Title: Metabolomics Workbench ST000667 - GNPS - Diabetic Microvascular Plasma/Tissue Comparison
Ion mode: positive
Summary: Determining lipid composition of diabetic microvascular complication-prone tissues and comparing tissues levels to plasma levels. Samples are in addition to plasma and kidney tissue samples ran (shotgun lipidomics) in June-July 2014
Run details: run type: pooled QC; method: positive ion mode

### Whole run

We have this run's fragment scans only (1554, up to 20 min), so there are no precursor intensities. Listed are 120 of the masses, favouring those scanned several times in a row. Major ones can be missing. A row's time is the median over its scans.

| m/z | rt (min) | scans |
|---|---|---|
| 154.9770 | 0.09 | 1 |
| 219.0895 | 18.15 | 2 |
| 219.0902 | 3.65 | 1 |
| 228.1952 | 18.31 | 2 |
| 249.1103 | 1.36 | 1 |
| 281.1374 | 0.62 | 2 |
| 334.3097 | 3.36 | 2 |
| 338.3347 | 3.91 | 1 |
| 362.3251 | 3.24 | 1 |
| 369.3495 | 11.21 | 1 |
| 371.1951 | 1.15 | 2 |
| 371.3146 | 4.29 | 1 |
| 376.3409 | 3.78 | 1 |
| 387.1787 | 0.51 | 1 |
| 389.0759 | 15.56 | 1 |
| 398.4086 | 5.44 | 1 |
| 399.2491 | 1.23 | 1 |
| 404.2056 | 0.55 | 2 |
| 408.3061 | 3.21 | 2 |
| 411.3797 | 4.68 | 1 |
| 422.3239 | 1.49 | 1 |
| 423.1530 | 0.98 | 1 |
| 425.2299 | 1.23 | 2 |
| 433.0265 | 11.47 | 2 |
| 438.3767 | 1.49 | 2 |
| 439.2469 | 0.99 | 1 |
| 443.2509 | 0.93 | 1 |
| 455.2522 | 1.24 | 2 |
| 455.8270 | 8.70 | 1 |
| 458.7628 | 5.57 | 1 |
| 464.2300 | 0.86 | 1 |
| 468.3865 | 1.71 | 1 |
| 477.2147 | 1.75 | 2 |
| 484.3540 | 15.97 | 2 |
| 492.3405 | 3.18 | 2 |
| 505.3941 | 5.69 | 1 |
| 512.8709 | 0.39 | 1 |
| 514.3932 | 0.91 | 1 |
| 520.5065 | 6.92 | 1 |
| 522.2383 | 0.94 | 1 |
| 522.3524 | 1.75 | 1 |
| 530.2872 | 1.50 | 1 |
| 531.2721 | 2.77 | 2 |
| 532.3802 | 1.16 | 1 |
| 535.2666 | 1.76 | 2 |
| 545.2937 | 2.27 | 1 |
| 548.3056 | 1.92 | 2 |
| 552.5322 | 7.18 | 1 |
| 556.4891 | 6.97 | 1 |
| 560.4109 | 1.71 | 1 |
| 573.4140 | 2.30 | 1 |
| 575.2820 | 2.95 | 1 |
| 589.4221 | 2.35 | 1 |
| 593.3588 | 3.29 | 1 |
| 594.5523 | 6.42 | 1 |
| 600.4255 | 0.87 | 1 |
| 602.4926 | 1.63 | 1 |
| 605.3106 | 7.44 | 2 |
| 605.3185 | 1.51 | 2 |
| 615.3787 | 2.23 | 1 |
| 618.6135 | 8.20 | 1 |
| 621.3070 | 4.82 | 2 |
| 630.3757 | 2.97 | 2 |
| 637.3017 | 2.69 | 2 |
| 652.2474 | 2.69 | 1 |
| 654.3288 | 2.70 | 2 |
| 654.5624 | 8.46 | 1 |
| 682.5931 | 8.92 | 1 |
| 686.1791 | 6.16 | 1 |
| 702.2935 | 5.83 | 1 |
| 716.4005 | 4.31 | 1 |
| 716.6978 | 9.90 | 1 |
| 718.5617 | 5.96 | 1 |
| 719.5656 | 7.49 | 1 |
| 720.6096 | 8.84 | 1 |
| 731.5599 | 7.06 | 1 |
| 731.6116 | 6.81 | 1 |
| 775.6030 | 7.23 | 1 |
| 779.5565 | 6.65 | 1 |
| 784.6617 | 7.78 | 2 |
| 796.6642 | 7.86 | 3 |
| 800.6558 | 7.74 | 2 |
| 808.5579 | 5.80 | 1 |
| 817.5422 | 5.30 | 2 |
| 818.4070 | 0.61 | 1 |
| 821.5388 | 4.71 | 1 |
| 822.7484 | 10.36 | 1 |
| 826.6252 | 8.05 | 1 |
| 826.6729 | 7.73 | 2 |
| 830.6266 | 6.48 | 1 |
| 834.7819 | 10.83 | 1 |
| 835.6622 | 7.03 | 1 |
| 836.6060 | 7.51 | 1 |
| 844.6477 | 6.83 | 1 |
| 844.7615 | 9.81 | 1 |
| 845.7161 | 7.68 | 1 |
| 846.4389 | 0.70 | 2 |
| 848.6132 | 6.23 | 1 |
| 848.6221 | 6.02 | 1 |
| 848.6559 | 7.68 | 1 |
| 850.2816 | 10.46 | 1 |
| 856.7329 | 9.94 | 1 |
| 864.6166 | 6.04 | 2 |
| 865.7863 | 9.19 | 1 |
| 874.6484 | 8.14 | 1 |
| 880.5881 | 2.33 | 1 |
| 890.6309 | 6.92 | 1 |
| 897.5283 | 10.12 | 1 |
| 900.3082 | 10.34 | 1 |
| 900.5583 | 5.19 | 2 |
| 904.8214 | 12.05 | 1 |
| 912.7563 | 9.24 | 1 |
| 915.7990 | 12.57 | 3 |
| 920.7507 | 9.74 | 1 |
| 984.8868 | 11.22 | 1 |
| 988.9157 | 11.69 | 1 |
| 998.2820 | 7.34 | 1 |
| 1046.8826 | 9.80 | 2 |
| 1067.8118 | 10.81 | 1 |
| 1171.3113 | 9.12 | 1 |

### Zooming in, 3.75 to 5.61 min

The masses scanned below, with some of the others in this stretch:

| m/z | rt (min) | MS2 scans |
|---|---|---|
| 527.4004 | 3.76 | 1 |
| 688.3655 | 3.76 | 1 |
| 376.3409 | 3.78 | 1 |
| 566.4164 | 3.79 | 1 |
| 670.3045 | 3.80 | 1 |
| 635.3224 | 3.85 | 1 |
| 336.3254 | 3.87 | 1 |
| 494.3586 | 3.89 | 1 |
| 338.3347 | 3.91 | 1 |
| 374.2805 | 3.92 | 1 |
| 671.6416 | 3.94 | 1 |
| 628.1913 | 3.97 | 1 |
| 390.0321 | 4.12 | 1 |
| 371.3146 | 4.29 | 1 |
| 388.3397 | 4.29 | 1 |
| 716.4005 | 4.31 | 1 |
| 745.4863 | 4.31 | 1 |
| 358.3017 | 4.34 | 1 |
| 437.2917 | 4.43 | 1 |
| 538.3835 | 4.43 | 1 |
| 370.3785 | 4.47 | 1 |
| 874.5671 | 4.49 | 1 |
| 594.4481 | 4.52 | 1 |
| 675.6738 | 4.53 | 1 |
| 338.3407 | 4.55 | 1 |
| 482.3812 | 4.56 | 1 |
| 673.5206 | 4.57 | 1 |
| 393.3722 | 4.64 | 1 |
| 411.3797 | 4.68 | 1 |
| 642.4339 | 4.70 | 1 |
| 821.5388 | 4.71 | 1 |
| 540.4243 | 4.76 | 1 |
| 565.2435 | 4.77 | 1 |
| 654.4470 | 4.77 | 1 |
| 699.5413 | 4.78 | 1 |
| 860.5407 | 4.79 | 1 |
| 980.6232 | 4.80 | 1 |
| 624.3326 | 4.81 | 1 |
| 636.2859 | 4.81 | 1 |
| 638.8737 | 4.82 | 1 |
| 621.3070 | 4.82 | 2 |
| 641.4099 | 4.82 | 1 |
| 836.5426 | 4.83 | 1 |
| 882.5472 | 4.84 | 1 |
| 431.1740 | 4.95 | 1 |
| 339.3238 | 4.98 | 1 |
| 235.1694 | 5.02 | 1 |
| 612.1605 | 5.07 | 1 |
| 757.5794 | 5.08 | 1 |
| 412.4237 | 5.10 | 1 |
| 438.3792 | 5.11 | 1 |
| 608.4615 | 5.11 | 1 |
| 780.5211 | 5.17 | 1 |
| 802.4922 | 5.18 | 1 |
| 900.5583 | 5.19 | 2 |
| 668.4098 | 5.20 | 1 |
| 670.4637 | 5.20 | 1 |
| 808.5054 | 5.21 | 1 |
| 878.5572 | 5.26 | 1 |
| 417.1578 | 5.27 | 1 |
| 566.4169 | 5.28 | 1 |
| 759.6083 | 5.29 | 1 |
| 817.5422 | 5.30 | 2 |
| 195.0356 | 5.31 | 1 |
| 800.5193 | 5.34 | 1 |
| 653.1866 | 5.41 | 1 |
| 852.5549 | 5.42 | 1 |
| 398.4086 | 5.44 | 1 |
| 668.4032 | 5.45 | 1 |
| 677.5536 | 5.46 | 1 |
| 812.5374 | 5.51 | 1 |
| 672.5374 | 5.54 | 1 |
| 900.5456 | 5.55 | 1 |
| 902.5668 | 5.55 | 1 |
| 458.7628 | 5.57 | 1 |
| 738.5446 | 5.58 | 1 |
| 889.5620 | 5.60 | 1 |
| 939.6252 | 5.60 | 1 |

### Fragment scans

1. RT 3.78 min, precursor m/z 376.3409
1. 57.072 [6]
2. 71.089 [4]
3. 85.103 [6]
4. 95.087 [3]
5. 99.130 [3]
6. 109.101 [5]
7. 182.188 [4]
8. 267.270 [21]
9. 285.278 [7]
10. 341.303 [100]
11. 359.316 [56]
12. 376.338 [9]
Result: Ion C21H46NO4+, likely [M+NH4]+ of C21H42O4; structure open. Confidence 0.99.
Peak formulas, by exact mass:
  m/z 109.101 C8H13+
  m/z 267.270 C18H35O+
  m/z 285.278 C18H37O2+ loss of C3H9NO2
  m/z 341.303 C21H41O3+ loss of H2O + NH3
  m/z 359.316 C21H43O4+ loss of NH3
  m/z 376.338 C21H46NO4+ (precursor)

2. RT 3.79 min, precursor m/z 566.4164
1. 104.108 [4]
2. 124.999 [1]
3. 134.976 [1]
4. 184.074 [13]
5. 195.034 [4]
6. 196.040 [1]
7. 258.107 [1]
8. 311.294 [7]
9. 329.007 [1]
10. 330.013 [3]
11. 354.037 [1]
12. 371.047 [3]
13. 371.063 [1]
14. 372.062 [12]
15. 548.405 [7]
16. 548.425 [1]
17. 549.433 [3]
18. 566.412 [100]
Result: lysophosphatidylcholine; LPC 21:0; C29H60NO7P; [M+H]+. The spectrum gives chain length, not branching or attachment site.
Peak formulas, by exact mass:
  m/z 104.108 C5H14NO+
  m/z 124.999 C2H6O4P+
  m/z 184.074 C5H15NO4P+
  m/z 311.294 C20H39O2+
  m/z 548.405 C29H59NO6P+ loss of H2O
  m/z 566.412 C29H61NO7P+ (precursor)

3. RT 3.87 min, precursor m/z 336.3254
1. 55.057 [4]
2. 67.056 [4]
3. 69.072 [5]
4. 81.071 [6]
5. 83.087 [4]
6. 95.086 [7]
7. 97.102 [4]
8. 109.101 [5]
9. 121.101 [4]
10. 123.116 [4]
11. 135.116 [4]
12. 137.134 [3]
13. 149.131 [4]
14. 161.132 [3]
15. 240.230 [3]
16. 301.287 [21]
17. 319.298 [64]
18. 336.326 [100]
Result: The ion is C22H42NO+. Confidence 0.99.
Peak formulas, by exact mass:
  m/z 95.086 C7H11+
  m/z 97.102 C7H13+
  m/z 109.101 C8H13+
  m/z 121.101 C9H13+
  m/z 123.116 C9H15+
  m/z 135.116 C10H15+
  m/z 149.131 C11H17+
  m/z 161.132 C12H17+
  m/z 301.287 C22H37+ loss of H2O + NH3
  m/z 319.298 C22H39O+ loss of NH3
  m/z 336.326 C22H42NO+ (precursor)

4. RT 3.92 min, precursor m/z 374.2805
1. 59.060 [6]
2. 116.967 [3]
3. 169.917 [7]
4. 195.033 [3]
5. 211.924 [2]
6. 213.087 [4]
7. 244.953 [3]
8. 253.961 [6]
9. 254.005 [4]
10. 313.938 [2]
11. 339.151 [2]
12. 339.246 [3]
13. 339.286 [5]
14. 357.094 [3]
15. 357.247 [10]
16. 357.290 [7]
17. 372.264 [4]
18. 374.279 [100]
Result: Mass differences fit H2O + NH3 to 339.246. Low-mass fragments fit 59.060 C2H7N2+. No formula scored well. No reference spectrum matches.

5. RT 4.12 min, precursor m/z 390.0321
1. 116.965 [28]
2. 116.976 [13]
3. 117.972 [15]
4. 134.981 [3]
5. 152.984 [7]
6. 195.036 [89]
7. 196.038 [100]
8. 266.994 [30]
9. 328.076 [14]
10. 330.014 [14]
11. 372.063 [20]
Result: Mass differences fit C2H4O2 to 330.014. No formula scored well. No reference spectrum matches.

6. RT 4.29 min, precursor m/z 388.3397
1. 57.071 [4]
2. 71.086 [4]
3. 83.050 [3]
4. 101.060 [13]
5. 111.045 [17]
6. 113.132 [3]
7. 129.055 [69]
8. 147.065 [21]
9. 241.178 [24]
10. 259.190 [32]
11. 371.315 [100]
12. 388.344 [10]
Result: The ion is C22H46NO4+. Confidence 1.00. Likely class: Fatty Acyls.
Peak formulas, by exact mass:
  m/z 71.086 C5H11+
  m/z 101.060 C5H9O2+
  m/z 111.045 C6H7O2+
  m/z 129.055 C6H9O3+
  m/z 147.065 C6H11O4+
  m/z 259.190 C14H27O4+
  m/z 371.315 C22H43O4+ loss of NH3
  m/z 388.344 C22H46NO4+ (precursor)

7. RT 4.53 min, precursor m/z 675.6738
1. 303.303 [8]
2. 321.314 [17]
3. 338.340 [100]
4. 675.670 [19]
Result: The ion is C44H87N2O2+. Confidence 0.98.
Peak formulas, by exact mass:
  m/z 303.303 C22H39+
  m/z 321.314 C22H41O+
  m/z 338.340 C22H44NO+
  m/z 675.670 C44H87N2O2+ (precursor)

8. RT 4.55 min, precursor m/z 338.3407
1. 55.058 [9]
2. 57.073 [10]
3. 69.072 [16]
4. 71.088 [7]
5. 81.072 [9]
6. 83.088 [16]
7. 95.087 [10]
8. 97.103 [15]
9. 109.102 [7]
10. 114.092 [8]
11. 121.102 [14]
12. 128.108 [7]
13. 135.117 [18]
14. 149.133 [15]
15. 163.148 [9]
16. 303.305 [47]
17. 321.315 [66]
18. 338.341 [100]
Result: A weak lead: FA 22:1 amide, C22H43NO, [M+H]+. Confidence 0.51.
Peak formulas, by exact mass:
  m/z 109.102 C8H13+
  m/z 114.092 C6H12NO+
  m/z 121.102 C9H13+
  m/z 128.108 C7H14NO+
  m/z 135.117 C10H15+
  m/z 149.133 C11H17+
  m/z 163.148 C12H19+
  m/z 303.305 C22H39+ loss of H2O + NH3
  m/z 321.315 C22H41O+ loss of NH3
  m/z 338.341 C22H44NO+ (precursor)

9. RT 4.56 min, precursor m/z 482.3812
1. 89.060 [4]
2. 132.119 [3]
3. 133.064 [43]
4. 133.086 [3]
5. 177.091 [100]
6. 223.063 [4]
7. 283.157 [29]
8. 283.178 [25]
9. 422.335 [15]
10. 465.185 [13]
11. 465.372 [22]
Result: Tentative formulas, best first: C28H52NO5+, score 0.45. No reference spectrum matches.

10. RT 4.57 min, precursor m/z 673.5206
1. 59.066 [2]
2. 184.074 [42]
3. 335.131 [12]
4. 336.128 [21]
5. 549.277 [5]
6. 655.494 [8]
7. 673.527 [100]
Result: [M+H]+ of SM 32:2;O2, C37H73N2O6P (rule-based lipid annotation).
Peak formulas, by exact mass:
  m/z 184.074 C5H15NO4P+
  m/z 655.494 C37H70NO6P+•
  m/z 673.527 C37H74N2O6P+ (precursor)

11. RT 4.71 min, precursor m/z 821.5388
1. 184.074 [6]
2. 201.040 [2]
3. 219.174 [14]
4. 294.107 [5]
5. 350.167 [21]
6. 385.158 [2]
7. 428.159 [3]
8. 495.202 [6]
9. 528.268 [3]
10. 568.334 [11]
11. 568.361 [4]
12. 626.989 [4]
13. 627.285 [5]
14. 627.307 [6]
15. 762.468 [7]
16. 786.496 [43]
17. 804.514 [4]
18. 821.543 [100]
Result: Mass differences fit NH3 to 804.514, C3H9N to 762.468. No formula scored well. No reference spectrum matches.

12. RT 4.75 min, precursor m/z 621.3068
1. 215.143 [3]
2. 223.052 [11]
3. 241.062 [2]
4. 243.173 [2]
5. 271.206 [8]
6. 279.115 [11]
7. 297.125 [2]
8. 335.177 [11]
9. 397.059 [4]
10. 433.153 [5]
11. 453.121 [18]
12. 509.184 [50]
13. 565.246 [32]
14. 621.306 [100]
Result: Ion C33H51O7P2+, likely [M+H]+ of C33H50O7P2; structure open. Confidence 0.95. Likely class: Benzene and substituted derivatives.
Peak formulas, by exact mass:
  m/z 215.143 C15H19O+
  m/z 223.052 C11H12O3P+
  m/z 271.206 C19H27O+
  m/z 279.115 C15H20O3P+
  m/z 335.177 C19H28O3P+
  m/z 397.059 C17H19O7P2+
  m/z 433.153 C19H31O7P2+
  m/z 453.121 C21H27O7P2+
  m/z 509.184 C25H35O7P2+
  m/z 565.246 C29H43O7P2+ loss of C4H8
  m/z 621.306 C33H51O7P2+ (precursor)

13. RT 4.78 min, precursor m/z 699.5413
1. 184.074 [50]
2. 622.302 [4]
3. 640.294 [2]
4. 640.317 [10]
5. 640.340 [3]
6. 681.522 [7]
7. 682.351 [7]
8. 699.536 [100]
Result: Level 3: SM 34:3;O2 | C39H75N2O6P | [M+H]+.
Peak formulas, by exact mass:
  m/z 184.074 C5H15NO4P+
  m/z 699.536 C39H76N2O6P+ (precursor)

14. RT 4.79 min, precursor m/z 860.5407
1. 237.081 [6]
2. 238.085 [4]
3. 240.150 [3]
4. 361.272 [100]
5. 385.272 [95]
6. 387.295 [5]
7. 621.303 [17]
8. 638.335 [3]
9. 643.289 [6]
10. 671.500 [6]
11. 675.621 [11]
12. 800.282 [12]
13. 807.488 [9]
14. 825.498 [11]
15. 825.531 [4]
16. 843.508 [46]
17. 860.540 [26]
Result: Ion formula probably C48H79NO10P+.
Peak formulas, by exact mass:
  m/z 361.272 C23H37O3+
  m/z 621.303 C32H48NO9P+•
  m/z 860.540 C48H79NO10P+ (precursor)

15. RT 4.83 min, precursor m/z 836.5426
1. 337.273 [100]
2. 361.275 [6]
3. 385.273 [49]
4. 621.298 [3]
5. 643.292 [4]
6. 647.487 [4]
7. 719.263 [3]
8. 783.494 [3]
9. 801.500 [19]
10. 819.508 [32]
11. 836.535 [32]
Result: Ion C46H79NO10P+, likely [M+NH4]+ of C46H75O10P; structure open. Confidence 0.97. Likely class: Glycerophospholipids.
Peak formulas, by exact mass:
  m/z 337.273 C21H37O3+
  m/z 361.275 C23H37O3+
  m/z 647.487 C39H67O7+
  m/z 836.535 C46H79NO10P+ (precursor)

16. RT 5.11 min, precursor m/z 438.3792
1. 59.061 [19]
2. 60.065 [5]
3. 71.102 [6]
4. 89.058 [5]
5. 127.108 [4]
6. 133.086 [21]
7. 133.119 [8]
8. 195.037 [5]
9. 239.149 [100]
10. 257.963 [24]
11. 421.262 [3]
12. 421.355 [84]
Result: Mass differences fit NH3 to 421.355. Low-mass fragments fit 133.086 C6H13O3+, 59.061 C2H7N2+. Possible markers: 133.086 (polyethylene glycol unit). No formula scored well. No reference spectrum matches.

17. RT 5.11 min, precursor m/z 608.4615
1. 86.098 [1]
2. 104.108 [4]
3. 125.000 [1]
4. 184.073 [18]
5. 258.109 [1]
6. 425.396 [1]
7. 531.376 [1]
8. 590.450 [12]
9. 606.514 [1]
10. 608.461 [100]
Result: LPC 24:0, C32H66NO7P, [M+H]+; lysophosphatidylcholine by its class-specific fragments.
Peak formulas, by exact mass:
  m/z 125.000 C2H6O4P+
  m/z 184.073 C5H15NO4P+
  m/z 425.396 C27H53O3+
  m/z 590.450 C32H65NO6P+ loss of H2O
  m/z 608.461 C32H67NO7P+ (precursor)

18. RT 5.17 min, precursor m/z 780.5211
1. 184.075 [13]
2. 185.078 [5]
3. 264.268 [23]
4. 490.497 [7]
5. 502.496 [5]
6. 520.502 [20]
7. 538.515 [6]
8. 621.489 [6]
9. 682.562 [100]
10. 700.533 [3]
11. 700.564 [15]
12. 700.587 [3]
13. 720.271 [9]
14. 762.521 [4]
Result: Ion C40H78NO11S+, likely [M+H]+ of C40H77NO11S; structure open. Confidence 0.94.
Peak formulas, by exact mass:
  m/z 184.075 C12H10NO+
  m/z 264.268 C18H34N+
  m/z 490.497 C33H64NO+
  m/z 502.496 C34H64NO+
  m/z 621.489 C38H69O4S+
  m/z 682.562 C40H76NO7+ loss of H2O4S
  m/z 762.521 C40H76NO10S+ loss of H2O

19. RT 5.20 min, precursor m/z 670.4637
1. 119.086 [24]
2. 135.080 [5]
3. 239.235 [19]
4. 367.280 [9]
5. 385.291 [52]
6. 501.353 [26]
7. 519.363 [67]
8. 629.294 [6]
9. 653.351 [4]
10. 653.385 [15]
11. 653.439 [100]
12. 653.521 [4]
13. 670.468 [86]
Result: Mass differences fit NH3 to 653.439. Low-mass fragments fit 119.086 C9H11+. Tentative formulas, best first: C35H64N3O9+, score 0.09. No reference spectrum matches.

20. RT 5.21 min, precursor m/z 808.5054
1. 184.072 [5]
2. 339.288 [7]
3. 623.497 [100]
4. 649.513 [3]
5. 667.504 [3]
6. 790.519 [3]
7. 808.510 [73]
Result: [M+H]+ of PS 38:6, C44H74NO10P (rule-based lipid annotation). Only the total of carbons and double bonds is known.
Peak formulas, by exact mass:
  m/z 339.288 C21H39O3+
  m/z 808.510 C44H75NO10P+ (precursor)

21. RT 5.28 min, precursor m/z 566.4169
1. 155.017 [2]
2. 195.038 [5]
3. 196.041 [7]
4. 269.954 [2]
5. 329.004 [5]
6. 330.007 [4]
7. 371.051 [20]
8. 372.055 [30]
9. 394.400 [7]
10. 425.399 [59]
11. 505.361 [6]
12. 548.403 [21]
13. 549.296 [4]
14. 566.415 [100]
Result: [M+H]+ of LPE 24:0, C29H60NO7P (rule-based lipid annotation).
Peak formulas, by exact mass:
  m/z 425.399 C27H53O3+
  m/z 566.415 C29H61NO7P+ (precursor)

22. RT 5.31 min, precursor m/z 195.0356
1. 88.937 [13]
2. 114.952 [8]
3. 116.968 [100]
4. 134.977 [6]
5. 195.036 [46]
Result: Reads as inorganic or metal-containing ion. Confidence 0.80.

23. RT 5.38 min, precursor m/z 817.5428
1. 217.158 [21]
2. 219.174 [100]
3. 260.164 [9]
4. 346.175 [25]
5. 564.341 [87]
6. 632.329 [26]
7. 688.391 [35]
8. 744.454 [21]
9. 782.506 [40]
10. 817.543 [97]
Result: Ion C48H73N4O7+, likely [M+NH4]+ of C48H69N3O7; structure open. Confidence 0.74. Likely class: Benzene and substituted derivatives.
Candidates for C48H69N3O7 [M+NH4]+, with the chance of each:
  CC(C)(C)c1cc(Cn2c(=O)n(Cc3cc(C(C)(C)C)c(O)c(C(C)(C)C)c3)c(=O)n(C(O)c3cc(C(C)(C)C)c(O)c(C(C)(C)C)c3)c2=O)cc(C(C)(C)C)c1O (in silico) (12%)
  CC(C)(C)c1cc(Cn2c(=O)n(Cc3cc(C(C)(C)C)c(O)c(C(C)(C)C)c3)c(=O)n(Cc3cc(C(C)(C)C)c(O)c(C(C)(C)CO)c3)c2=O)cc(C(C)(C)C)c1O (in silico) (4%)
  not listed (84%)
Peak formulas, by exact mass:
  m/z 217.158 C15H21O+
  m/z 219.174 C15H23O+
  m/z 260.164 C16H22NO2+
  m/z 346.175 C18H24N3O4+
  m/z 564.341 C33H46N3O5+
  m/z 632.329 C36H46N3O7+
  m/z 688.391 C40H54N3O7+
  m/z 744.454 C44H62N3O7+ loss of C4H11N
  m/z 782.506 C48H68N3O6+ loss of H2O + NH3
  m/z 817.543 C48H73N4O7+ (precursor)

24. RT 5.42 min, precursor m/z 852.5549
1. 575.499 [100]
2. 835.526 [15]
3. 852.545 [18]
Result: [M+NH4]+ of PI 34:2, C43H79O13P (rule-based lipid annotation).

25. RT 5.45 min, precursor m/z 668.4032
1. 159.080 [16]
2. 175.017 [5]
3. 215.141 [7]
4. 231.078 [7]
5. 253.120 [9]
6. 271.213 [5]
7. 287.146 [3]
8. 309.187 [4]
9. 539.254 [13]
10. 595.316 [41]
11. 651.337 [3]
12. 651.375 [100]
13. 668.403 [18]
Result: Tentative formulas, best first: C41H54N3O5+, score 0.09. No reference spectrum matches.

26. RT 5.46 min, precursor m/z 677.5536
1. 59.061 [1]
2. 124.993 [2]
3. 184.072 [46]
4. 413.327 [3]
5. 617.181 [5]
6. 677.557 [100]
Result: SM 32:0;O2, C37H77N2O6P, [M+H]+; sphingomyelin by its class-specific fragments.
Peak formulas, by exact mass:
  m/z 184.072 C5H15NO4P+
  m/z 677.557 C37H78N2O6P+ (precursor)

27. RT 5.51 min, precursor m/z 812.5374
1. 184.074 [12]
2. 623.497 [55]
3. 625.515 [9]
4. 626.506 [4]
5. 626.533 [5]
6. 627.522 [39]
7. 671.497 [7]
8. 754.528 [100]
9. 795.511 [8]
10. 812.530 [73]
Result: Formula only (level 4): ion C44H79NO10P+; adduct uncertain.
Peak formulas, by exact mass:
  m/z 184.074 C5H15NO4P+
  m/z 626.533 C37H72NO6+
  m/z 671.497 C38H72O7P+

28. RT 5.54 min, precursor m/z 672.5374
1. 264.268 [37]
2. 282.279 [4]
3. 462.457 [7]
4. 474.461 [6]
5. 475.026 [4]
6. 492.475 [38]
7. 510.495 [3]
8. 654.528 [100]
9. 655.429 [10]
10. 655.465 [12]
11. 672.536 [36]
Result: Lipid: HexCer 18:1;O2/14:0 (C38H73NO8, [M+H]+). Double-bond positions are not determined.
Peak formulas, by exact mass:
  m/z 264.268 C18H34N+
  m/z 282.279 C18H36NO+
  m/z 492.475 C32H62NO2+
  m/z 654.528 C38H72NO7+ loss of H2O
  m/z 672.536 C38H74NO8+ (precursor)

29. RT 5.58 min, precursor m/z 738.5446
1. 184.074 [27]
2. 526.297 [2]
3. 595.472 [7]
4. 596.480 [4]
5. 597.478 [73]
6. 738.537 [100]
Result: Tentative formulas, best first: C40H77NNaO9+, score 0.26. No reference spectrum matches.

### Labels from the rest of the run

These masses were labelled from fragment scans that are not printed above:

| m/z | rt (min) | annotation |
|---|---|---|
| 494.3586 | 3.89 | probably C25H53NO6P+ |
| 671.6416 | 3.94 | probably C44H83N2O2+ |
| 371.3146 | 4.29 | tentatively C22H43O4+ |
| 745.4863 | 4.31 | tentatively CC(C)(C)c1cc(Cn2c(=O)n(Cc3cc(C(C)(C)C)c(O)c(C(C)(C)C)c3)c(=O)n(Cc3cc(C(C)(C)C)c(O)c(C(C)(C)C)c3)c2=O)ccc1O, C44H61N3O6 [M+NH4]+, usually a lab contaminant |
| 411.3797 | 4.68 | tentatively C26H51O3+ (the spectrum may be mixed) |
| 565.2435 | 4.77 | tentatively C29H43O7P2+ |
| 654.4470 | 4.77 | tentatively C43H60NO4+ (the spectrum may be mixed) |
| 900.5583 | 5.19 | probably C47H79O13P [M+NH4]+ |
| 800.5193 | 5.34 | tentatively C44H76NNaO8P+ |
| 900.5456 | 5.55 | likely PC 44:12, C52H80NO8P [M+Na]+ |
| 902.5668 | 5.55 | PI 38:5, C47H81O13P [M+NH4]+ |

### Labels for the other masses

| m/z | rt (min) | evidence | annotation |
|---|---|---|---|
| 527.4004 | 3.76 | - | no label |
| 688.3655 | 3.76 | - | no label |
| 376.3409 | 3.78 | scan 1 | probably C21H42O4 [M+NH4]+ |
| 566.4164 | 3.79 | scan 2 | LPC 21:0, C29H60NO7P [M+H]+ |
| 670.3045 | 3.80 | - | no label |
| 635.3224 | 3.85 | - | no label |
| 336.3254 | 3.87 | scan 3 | C22H42NO+ |
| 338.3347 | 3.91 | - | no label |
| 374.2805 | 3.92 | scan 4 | no label |
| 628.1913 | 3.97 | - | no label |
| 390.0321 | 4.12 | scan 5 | no label |
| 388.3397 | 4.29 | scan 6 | C22H46NO4+ |
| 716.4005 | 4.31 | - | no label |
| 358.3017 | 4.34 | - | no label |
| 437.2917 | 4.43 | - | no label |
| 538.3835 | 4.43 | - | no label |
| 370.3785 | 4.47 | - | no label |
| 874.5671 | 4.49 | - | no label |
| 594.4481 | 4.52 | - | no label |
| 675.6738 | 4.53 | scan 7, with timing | probably [2M+H]+ of the molecule that gives 338.3407 (tentatively FA 22:1 amide), usually a lab contaminant |
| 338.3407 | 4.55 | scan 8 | tentatively FA 22:1 amide, C22H43NO [M+H]+, usually a lab contaminant |
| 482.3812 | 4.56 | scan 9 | no label |
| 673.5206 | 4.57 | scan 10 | SM 32:2;O2, C37H73N2O6P [M+H]+ |
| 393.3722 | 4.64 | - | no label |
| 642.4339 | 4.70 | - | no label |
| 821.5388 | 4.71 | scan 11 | no label |
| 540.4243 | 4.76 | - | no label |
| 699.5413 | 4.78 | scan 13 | SM 34:3;O2, C39H75N2O6P [M+H]+ |
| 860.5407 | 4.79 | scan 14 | tentatively C48H79NO10P+ |
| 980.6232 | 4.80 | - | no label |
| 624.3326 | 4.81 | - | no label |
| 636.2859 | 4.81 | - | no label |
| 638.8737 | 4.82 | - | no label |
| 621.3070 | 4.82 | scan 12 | probably C33H50O7P2 [M+H]+ |
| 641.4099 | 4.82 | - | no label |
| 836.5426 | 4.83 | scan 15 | probably C46H75O10P [M+NH4]+ |
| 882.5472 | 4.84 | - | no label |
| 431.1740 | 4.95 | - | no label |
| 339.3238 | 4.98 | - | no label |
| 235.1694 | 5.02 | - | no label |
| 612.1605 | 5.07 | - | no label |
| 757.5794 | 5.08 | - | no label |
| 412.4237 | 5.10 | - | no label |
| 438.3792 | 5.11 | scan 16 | no label |
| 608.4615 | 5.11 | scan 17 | LPC 24:0, C32H66NO7P [M+H]+ |
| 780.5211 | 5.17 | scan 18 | probably C40H77NO11S [M+H]+ |
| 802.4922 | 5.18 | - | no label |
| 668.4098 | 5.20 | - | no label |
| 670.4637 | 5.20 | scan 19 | no label |
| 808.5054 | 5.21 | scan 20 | PS 38:6, C44H74NO10P [M+H]+ |
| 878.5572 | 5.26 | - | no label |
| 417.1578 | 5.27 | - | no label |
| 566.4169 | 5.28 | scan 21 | LPE 24:0, C29H60NO7P [M+H]+ |
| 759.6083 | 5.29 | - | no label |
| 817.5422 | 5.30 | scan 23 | probably C48H69N3O7 [M+NH4]+ |
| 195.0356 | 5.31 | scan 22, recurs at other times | probably an inorganic or metal-containing ion (perhaps background, or a peak's tail) |
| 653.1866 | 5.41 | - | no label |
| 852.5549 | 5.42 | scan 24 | PI 34:2, C43H79O13P [M+NH4]+ |
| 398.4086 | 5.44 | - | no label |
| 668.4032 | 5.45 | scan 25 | no label |
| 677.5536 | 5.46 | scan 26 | SM 32:0;O2, C37H77N2O6P [M+H]+ |
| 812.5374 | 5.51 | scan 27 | C44H79NO10P+ |
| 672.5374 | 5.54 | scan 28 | HexCer 18:1;O2/14:0, C38H73NO8 [M+H]+ |
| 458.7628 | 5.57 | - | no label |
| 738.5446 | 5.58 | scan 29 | no label |
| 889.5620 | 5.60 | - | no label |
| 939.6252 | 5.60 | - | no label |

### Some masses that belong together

- At 4.55 min, 2 masses probably come from one molecule, tentatively FA 22:1 amide (C22H43NO), usually a lab contaminant: 338.3407 [M+H]+ and 675.6738 [2M+H]+.